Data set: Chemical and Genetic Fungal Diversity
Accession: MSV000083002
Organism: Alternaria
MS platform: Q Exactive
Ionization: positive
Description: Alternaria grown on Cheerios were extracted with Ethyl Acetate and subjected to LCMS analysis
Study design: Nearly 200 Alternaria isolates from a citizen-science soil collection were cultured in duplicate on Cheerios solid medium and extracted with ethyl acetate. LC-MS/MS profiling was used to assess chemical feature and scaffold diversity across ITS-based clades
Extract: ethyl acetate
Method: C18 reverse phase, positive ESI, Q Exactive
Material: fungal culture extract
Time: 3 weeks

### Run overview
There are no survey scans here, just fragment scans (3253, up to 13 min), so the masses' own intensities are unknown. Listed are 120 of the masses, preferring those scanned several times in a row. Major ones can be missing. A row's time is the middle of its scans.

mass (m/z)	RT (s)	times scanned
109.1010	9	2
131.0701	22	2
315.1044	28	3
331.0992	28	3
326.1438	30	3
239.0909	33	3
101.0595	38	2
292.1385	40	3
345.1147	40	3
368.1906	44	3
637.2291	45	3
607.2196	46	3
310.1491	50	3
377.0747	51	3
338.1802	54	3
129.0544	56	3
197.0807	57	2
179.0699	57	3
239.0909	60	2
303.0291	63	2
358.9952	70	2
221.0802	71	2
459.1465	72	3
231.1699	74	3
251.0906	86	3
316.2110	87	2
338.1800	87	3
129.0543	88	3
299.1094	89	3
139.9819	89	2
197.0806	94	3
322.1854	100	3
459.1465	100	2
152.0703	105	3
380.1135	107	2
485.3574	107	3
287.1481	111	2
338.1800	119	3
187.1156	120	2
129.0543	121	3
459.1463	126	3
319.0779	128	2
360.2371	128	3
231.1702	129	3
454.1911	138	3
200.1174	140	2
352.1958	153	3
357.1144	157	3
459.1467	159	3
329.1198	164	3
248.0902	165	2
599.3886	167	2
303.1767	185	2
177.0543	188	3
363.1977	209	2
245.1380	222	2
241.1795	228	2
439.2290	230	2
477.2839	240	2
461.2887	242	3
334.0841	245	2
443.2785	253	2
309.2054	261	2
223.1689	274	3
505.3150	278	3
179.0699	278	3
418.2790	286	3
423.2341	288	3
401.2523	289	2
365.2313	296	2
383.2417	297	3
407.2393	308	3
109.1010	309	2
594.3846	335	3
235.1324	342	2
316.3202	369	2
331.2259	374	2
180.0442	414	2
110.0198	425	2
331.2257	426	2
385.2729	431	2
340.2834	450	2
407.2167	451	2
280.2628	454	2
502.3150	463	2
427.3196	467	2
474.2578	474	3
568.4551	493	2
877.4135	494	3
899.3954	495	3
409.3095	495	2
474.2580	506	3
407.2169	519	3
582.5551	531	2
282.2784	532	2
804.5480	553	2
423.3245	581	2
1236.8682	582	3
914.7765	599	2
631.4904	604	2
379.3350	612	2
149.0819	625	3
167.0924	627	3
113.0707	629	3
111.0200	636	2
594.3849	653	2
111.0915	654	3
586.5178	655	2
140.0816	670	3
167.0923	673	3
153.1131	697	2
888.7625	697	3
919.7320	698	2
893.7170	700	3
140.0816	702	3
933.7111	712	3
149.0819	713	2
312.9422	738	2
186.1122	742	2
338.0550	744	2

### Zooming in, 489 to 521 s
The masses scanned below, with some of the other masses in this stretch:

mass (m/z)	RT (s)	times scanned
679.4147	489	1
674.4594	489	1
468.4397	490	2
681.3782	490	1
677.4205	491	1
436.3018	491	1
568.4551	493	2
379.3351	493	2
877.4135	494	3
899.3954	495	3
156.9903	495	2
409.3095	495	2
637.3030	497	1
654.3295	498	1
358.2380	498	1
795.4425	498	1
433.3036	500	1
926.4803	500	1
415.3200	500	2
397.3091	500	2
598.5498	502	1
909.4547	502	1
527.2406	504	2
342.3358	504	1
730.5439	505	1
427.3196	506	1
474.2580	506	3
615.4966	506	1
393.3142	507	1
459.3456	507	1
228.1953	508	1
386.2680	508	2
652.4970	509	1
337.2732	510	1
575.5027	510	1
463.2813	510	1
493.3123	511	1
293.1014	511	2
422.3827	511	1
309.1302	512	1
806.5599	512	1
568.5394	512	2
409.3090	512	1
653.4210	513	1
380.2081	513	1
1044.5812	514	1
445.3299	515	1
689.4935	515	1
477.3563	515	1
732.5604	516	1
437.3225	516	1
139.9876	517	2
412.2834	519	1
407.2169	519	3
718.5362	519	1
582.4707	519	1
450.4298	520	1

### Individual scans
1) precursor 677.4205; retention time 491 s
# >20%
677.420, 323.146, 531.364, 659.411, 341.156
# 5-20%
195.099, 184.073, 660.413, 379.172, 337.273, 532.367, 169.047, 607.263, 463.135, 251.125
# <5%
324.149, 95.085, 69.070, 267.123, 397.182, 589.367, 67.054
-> Tentative formulas, best first: C36H62NaO10+, score 0.65. If right, neutral C36H62O10, [M+Na]+. Under C36H62NaO10+: assigned product ions: 659.411 C36H60NaO9+, 531.364 C30H52NaO6+, 397.182 C18H30NaO8+, 379.172 C18H28NaO7+, 341.156 C15H26NaO7+, 337.273 C21H37O3+, 323.146 C15H24NaO6+, 267.123 C14H19O5+, 251.125 C12H20NaO4+, 195.099 C9H16NaO3+, 169.047 C6H10NaO4+, 95.085 C7H11+, 69.070 C5H9+, 67.054 C5H7+. Neutral losses: H2O to 659.411, C6H10O4 to 531.364.

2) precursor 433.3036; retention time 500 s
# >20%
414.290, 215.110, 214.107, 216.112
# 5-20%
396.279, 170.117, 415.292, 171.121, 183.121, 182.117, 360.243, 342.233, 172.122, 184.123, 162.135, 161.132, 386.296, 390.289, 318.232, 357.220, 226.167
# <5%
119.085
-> Low-mass fragments fit 170.117 C9H16NO2+, 161.132 C12H17+.

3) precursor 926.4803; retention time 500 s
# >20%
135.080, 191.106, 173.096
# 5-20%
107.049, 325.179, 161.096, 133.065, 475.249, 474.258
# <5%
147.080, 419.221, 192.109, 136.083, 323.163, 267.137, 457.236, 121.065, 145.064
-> Tentatively CC(C)(c1ccc(OCC(O)COc2ccc(C(C)(C)c3ccc(OCC4CO4)cc3)cc2)cc1)c1ccc(OCC(O)COc2ccc(C(C)(C)c3ccc(OCC4CO4)cc3)cc2)cc1 (C57H64O10, [M+NH4]+). Class: Benzene and substituted derivatives.
Ranked candidates for C57H64O10 [M+NH4]+:
  CC(C)(c1ccc(OCC(O)COc2ccc(C(C)(C)c3ccc(OCC4CO4)cc3)cc2)cc1)c1ccc(OCC(O)COc2ccc(C(C)(C)c3ccc(OCC4CO4)cc3)cc2)cc1, p=65%
  other, p=35%
Assigned peaks:
  419.221 C27H31O4+
  325.179 C21H25O3+
  191.106 C12H15O2+
  173.096 C12H13O+
  161.096 C11H13O+
  147.080 C10H11O+
  135.080 C9H11O+
  133.065 C9H9O+
  107.049 C7H7O+

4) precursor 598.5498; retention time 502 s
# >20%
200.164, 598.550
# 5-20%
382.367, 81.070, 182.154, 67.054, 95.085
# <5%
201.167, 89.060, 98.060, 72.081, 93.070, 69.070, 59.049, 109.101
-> Best ion formula, uncertain: C35H72N3O4+.
Assigned peaks:
  598.550 C35H72N3O4+ precursor
  382.367 C24H48NO2+
  200.164 C11H22NO2+
  182.154 C11H20NO+
  95.085 C7H11+
  81.070 C6H9+
  67.054 C5H7+

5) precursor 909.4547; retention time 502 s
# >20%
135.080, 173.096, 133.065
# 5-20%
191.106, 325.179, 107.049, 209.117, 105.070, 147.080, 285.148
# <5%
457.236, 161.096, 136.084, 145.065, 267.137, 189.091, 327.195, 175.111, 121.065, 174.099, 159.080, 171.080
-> Comes out with scan 3, and the two masses fit one molecule, C57H64O10, as [M+NH4]+ there and [M+H]+ here. Tentatively CC(C)(c1ccc(OCC(O)COc2ccc(C(C)(C)c3ccc(OCC4CO4)cc3)cc2)cc1)c1ccc(OCC(O)COc2ccc(C(C)(C)c3ccc(OCC4CO4)cc3)cc2)cc1 (C57H64O10, [M+H]+).
Ranked candidates for C57H64O10 [M+H]+:
  CC(C)(c1ccc(OCC(O)COc2ccc(C(C)(C)c3ccc(OCC4CO4)cc3)cc2)cc1)c1ccc(OCC(O)COc2ccc(C(C)(C)c3ccc(OCC4CO4)cc3)cc2)cc1, p=56%
  other, p=44%
Assigned peaks:
  457.236 C30H33O4+
  325.179 C21H25O3+
  285.148 C18H21O3+
  209.117 C12H17O3+
  191.106 C12H15O2+
  173.096 C12H13O+
  161.096 C11H13O+
  147.080 C10H11O+
  135.080 C9H11O+
  133.065 C9H9O+
  107.049 C7H7O+
  105.070 C8H9+

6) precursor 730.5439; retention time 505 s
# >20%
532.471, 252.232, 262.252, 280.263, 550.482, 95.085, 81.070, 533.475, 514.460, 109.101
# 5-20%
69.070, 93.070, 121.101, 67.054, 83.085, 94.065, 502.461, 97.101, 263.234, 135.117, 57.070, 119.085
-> Probably HexCer 34:2;O4, C40H75NO10, as [M+H]+.
Assigned peaks:
  550.482 C34H64NO4+
  532.471 C34H62NO3+
  502.461 C33H60NO2+
  280.263 C18H34NO+
  262.252 C18H32N+
  252.232 C16H30NO+
  135.117 C10H15+
  119.085 C9H11+
  109.101 C8H13+
  97.101 C7H13+
  95.085 C7H11+
  94.065 C6H8N+
  93.070 C7H9+
  83.085 C6H11+
  81.070 C6H9+
  69.070 C5H9+
  67.054 C5H7+
  57.070 C4H9+

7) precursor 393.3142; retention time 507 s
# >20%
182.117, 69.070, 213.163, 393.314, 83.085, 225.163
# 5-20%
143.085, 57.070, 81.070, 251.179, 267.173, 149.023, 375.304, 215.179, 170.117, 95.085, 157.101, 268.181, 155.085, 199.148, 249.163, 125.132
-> Ion formula C28H41O+; adduct and structure open. Class: Steroids and steroid derivatives.
Assigned peaks:
  393.314 C28H41O+ precursor
  375.304 C28H39+ (loss of H2O)
  267.173 C19H23O+
  251.179 C19H23+
  249.163 C19H21+
  225.163 C17H21+
  215.179 C16H23+
  213.163 C16H21+
  199.148 C15H19+
  157.101 C12H13+
  155.085 C12H11+
  143.085 C11H11+
  125.132 C9H17+
  95.085 C7H11+
  83.085 C6H11+
  81.070 C6H9+
  69.070 C5H9+
  57.070 C4H9+

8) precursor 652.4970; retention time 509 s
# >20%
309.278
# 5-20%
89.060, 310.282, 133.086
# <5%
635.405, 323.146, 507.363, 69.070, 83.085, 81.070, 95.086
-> Tentatively CCCCCCCCC=CCCCCCCCC(=O)OCCOCCOCCOCCOCCOCCOCCOCCO or a related isomer (C34H66O10, [M+NH4]+). Class: Fatty Acyls.
Assigned peaks:
  309.278 C20H37O2+

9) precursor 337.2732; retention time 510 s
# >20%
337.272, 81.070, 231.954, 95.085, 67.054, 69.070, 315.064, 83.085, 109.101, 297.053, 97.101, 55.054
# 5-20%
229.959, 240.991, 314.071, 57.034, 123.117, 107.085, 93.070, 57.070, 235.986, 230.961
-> Probably MG 18:2, C21H38O4, as [M+H-H2O]+.
Assigned peaks:
  337.272 C21H37O3+ precursor
  123.117 C9H15+
  109.101 C8H13+
  107.085 C8H11+
  97.101 C7H13+
  95.085 C7H11+
  93.070 C7H9+
  83.085 C6H11+
  81.070 C6H9+
  69.070 C5H9+
  67.054 C5H7+
  57.070 C4H9+
  57.034 C3H5O+
  55.054 C4H7+

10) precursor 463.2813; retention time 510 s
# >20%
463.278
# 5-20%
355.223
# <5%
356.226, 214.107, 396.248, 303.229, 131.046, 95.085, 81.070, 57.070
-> Low-mass fragments fit 95.085 C7H11+, 81.070 C6H9+.

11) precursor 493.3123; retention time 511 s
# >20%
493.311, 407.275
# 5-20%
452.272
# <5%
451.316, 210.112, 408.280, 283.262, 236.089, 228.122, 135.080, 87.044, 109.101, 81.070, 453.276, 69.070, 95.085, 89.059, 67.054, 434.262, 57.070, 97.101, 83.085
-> Low-mass fragments fit 135.080 C9H11O+, 109.101 C8H13+, 97.101 C7H13+, 95.085 C7H11+, 89.059 C4H9O2+, 87.044 C4H7O2+, 83.085 C6H11+, 81.070 C6H9+, 69.070 C5H9+, 67.054 C5H7+, 57.070 C4H9+.

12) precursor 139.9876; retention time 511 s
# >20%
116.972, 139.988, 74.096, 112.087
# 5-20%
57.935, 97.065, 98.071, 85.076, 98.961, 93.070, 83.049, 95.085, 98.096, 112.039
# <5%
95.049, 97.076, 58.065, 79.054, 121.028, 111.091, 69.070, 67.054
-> No confident match or formula.

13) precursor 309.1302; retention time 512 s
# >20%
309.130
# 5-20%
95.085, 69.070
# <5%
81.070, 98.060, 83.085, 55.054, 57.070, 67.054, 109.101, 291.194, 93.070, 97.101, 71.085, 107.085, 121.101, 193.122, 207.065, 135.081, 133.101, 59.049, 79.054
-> Best ion formula, uncertain: C14H22NaO6+. A better scan would help confirm this.
Assigned peaks:
  309.130 C14H22NaO6+ precursor
  207.065 C11H11O4+
  193.122 C12H17O2+
  135.081 C9H11O+
  133.101 C10H13+
  109.101 C8H13+
  107.085 C8H11+
  97.101 C7H13+
  95.085 C7H11+
  93.070 C7H9+
  83.085 C6H11+
  81.070 C6H9+
  79.054 C6H7+
  71.085 C5H11+
  69.070 C5H9+
  67.054 C5H7+
  59.049 C3H7O+
  57.070 C4H9+
  55.054 C4H7+

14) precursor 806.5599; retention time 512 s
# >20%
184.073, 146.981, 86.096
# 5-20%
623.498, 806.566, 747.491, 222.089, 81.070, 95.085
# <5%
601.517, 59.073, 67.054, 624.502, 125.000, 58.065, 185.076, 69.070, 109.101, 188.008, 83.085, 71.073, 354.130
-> Low-mass fragments fit 95.085 C7H11+, 86.096 C5H12N+, 81.070 C6H9+.

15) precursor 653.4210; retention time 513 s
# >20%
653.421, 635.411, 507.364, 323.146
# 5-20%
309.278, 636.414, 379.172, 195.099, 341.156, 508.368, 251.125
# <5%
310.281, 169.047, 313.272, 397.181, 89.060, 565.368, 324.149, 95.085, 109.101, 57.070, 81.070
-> Neutral losses: H2O to 635.411, C6H10O4 to 507.364. Low-mass fragments fit 89.060 C4H9O2+.

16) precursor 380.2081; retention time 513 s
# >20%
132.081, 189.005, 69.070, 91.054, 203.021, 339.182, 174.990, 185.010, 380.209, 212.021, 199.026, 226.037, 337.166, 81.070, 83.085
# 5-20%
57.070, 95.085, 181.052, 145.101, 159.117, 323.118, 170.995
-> Low-mass fragments fit 159.117 C12H15+, 145.101 C11H13+, 132.081 C9H10N+, 95.085 C7H11+, 91.054 C7H7+, 83.085 C6H11+, 81.070 C6H9+, 69.070 C5H9+, 57.070 C4H9+.

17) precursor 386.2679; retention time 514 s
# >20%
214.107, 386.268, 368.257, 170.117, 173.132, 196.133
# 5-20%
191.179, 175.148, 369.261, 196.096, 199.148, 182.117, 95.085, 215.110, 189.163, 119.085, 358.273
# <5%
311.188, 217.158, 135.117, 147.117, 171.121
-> Likely formula C24H35NO3 ([M+H]+, ion C24H36NO3+).
Assigned peaks:
  386.268 C24H36NO3+ precursor
  368.257 C24H34NO2+ (loss of H2O)
  358.273 C23H36NO2+ (loss of CO)
  217.158 C15H21O+
  199.148 C15H19+
  196.133 C11H18NO2+
  196.096 C10H14NO3+
  191.179 C14H23+
  189.163 C14H21+
  182.117 C10H16NO2+
  175.148 C13H19+
  173.132 C13H17+
  170.117 C9H16NO2+
  119.085 C9H11+
  95.085 C7H11+

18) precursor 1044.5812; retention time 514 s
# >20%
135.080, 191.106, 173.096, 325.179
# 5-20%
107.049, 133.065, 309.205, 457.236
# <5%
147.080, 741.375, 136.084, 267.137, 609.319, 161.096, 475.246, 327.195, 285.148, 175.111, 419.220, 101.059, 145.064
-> Likely formula C63H78O12 ([M+NH4]+, ion C63H82NO12+).
Assigned peaks:
  457.236 C30H33O4+
  325.179 C21H25O3+
  309.205 C18H29O4+
  191.106 C12H15O2+
  173.096 C12H13O+
  147.080 C10H11O+
  135.080 C9H11O+
  133.065 C9H9O+
  107.049 C7H7O+

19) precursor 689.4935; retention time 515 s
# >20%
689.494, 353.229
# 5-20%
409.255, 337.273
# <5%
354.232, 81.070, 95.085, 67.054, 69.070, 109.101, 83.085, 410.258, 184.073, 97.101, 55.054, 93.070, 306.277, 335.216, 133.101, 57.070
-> Best ion formula, uncertain: C39H70NaO8+. This ion alone may not settle the call.
Assigned peaks:
  689.494 C39H70NaO8+ precursor
  409.255 C21H38NaO6+
  353.229 C18H34NaO5+
  337.273 C21H37O3+
  109.101 C8H13+
  95.085 C7H11+
  81.070 C6H9+
  69.070 C5H9+
  67.054 C5H7+

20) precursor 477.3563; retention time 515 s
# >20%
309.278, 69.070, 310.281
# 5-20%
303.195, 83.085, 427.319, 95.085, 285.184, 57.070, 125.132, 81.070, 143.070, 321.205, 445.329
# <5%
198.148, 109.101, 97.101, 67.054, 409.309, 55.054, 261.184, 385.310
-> Likely formula C29H48O5 ([M+H]+, ion C29H49O5+). Class: Steroids and steroid derivatives.
Assigned peaks:
  445.329 C28H45O4+ (loss of CH4O)
  427.319 C28H43O3+
  321.205 C19H29O4+
  309.278 C20H37O2+
  303.195 C19H27O3+
  143.070 C7H11O3+
  125.132 C9H17+
  109.101 C8H13+
  97.101 C7H13+
  95.085 C7H11+
  83.085 C6H11+
  81.070 C6H9+
  69.070 C5H9+
  57.070 C4H9+

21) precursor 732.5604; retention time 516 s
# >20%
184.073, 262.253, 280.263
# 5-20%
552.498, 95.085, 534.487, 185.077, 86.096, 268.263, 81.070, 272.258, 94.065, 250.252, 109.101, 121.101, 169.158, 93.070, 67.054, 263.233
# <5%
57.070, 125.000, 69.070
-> Neutral losses: C6H12O6 to 552.498. Low-mass fragments fit 169.158 C11H21O+, 109.101 C8H13+, 95.085 C7H11+, 94.065 C6H8N+, 93.070 C7H9+, 86.096 C5H12N+, 81.070 C6H9+, 67.054 C5H7+.

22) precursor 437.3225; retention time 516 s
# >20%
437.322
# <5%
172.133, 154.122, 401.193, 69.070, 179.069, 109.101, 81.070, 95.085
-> Best ion formula, uncertain: C24H46NaO5+.

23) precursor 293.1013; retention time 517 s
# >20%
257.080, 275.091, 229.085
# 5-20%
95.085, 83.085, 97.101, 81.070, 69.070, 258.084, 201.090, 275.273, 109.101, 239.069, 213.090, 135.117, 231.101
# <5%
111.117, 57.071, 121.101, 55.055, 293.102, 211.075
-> [M+H]+ of C15H16O6, probably Altenuene, COc1cc(O)c2c(c1)C1=CC(O)C(O)CC1(C)OC2=O.
Ranked candidates for C15H16O6 [M+H]+:
  Altenuene, COc1cc(O)c2c(c1)C1=CC(O)C(O)CC1(C)OC2=O, p=88%
  other, p=12%
Assigned peaks:
  293.102 C15H17O6+ precursor
  275.091 C15H15O5+ (loss of H2O)
  257.080 C15H13O4+ (loss of 2 H2O)
  239.069 C15H11O3+ (loss of 3 H2O)
  231.101 C14H15O3+ (loss of CH2O3)
  229.085 C14H13O3+ (loss of CH2O2 + H2O)
  213.090 C14H13O2+ (loss of CH4O4)
  211.075 C14H11O2+
  201.090 C13H13O2+ (loss of C2H4O4)
  109.101 C8H13+
  97.101 C7H13+
  95.085 C7H11+
  83.085 C6H11+
  81.070 C6H9+
  69.070 C5H9+
  57.071 C4H9+
  55.055 C4H7+

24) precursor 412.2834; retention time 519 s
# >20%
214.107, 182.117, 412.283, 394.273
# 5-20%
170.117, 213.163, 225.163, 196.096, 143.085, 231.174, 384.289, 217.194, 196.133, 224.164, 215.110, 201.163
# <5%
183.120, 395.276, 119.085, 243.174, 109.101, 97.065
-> Ion formula C26H38NO3+; adduct and structure open. Class: Prenol lipids.
Assigned peaks:
  412.283 C26H38NO3+ precursor
  394.273 C26H36NO2+ (loss of H2O)
  384.289 C25H38NO2+ (loss of CO)
  243.174 C17H23O+
  231.174 C16H23O+
  225.163 C17H21+
  224.164 C13H22NO2+
  217.194 C16H25+
  213.163 C16H21+
  201.163 C15H21+
  196.133 C11H18NO2+
  196.096 C10H14NO3+
  182.117 C10H16NO2+
  170.117 C9H16NO2+
  143.085 C11H11+
  119.085 C9H11+
  109.101 C8H13+
  97.065 C6H9O+

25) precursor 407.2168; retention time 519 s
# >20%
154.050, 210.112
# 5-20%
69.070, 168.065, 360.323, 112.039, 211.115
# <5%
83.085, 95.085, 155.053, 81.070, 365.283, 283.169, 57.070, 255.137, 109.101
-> Tentative formulas, best first: C21H31N2O6+, score 0.60. Under C21H31N2O6+: assigned ions: 210.112 C11H16NO3+, 168.065 C8H10NO3+, 154.050 C7H8NO3+, 112.039 C5H6NO2+, 95.085 C7H11+, 83.085 C6H11+, 69.070 C5H9+.

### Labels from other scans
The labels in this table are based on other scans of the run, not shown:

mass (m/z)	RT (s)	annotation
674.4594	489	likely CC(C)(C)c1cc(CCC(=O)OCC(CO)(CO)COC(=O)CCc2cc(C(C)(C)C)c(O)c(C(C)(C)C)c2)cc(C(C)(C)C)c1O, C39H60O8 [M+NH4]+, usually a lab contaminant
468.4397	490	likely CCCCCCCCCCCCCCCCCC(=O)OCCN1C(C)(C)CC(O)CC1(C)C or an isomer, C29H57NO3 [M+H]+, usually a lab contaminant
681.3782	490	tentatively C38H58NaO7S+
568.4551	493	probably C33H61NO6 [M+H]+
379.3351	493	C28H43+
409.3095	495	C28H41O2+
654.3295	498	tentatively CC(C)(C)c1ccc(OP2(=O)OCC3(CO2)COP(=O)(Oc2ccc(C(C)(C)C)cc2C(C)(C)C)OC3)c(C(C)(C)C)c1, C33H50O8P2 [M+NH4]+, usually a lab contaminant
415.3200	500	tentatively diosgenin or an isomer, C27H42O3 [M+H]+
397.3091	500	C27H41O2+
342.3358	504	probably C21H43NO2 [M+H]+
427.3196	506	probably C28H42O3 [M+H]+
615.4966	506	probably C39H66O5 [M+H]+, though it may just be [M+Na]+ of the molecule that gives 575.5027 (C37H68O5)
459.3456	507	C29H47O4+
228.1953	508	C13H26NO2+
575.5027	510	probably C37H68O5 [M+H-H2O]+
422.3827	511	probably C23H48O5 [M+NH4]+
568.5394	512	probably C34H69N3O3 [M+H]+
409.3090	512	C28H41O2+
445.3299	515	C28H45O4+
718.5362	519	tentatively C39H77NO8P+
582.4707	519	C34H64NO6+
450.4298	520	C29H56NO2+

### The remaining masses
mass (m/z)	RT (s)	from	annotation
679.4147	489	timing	probably [M+Na]+ of the molecule that gives 674.4594 (C39H60O8), usually a lab contaminant
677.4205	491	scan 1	unlabelled
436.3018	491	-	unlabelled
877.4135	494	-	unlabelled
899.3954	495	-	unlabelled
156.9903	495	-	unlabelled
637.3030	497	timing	probably [M+H]+ of the molecule that gives 654.3295 (C33H50O8P2), usually a lab contaminant
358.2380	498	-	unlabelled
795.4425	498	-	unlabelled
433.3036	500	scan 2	unlabelled
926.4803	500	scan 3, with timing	probably [M+NH4]+ of the molecule that gives 909.4547 (C57H64O10), usually a lab contaminant
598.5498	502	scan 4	tentatively C35H72N3O4+
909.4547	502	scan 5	tentatively CC(C)(c1ccc(OCC(O)COc2ccc(C(C)(C)c3ccc(OCC4CO4)cc3)cc2)cc1)c1ccc(OCC(O)COc2ccc(C(C)(C)c3ccc(OCC4CO4)cc3)cc2)cc1, C57H64O10 [M+H]+, usually a lab contaminant
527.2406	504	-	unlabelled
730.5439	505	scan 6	likely HexCer 34:2;O4, C40H75NO10 [M+H]+
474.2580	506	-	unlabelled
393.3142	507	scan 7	C28H41O+
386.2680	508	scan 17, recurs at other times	probably C24H35NO3 [M+H]+ (perhaps background, or a peak's tail)
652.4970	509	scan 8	tentatively CCCCCCCCC=CCCCCCCCC(=O)OCCOCCOCCOCCOCCOCCOCCOCCO or an isomer, C34H66O10 [M+NH4]+, usually a lab contaminant
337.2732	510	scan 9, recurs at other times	likely MG 18:2, C21H38O4 [M+H-H2O]+ (perhaps background, or a peak's tail)
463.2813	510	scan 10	unlabelled
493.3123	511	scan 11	unlabelled
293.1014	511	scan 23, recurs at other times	likely Altenuene, C15H16O6 [M+H]+ (perhaps background, or a peak's tail)
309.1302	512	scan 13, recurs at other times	tentatively C14H22NaO6+ (perhaps background, or a peak's tail)
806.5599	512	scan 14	unlabelled
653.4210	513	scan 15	unlabelled
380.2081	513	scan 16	unlabelled
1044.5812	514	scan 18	probably C63H78O12 [M+NH4]+
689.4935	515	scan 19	tentatively C39H70NaO8+
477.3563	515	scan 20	probably C29H48O5 [M+H]+
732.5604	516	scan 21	unlabelled
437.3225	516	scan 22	tentatively C24H46NaO5+
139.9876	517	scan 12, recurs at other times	unlabelled (perhaps background, or a peak's tail)
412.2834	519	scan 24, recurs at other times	C26H38NO3+ (perhaps background, or a peak's tail)
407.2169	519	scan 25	unlabelled

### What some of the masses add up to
- At 489 s, 2 masses probably come from one molecule, likely CC(C)(C)c1cc(CCC(=O)OCC(CO)(CO)COC(=O)CCc2cc(C(C)(C)C)c(O)c(C(C)(C)C)c2)cc(C(C)(C)C)c1O (C39H60O8), usually a lab contaminant: 674.4594 [M+NH4]+ and 679.4147 [M+Na]+.
- At 498 s, 2 masses probably come from one molecule, tentatively CC(C)(C)c1ccc(OP2(=O)OCC3(CO2)COP(=O)(Oc2ccc(C(C)(C)C)cc2C(C)(C)C)OC3)c(C(C)(C)C)c1 (C33H50O8P2), usually a lab contaminant: 654.3295 [M+NH4]+ and 637.3030 [M+H]+.
- At 502 s, 2 masses probably come from one molecule, tentatively CC(C)(c1ccc(OCC(O)COc2ccc(C(C)(C)c3ccc(OCC4CO4)cc3)cc2)cc1)c1ccc(OCC(O)COc2ccc(C(C)(C)c3ccc(OCC4CO4)cc3)cc2)cc1 (C57H64O10), usually a lab contaminant: 909.4547 [M+H]+ and 926.4803 [M+NH4]+.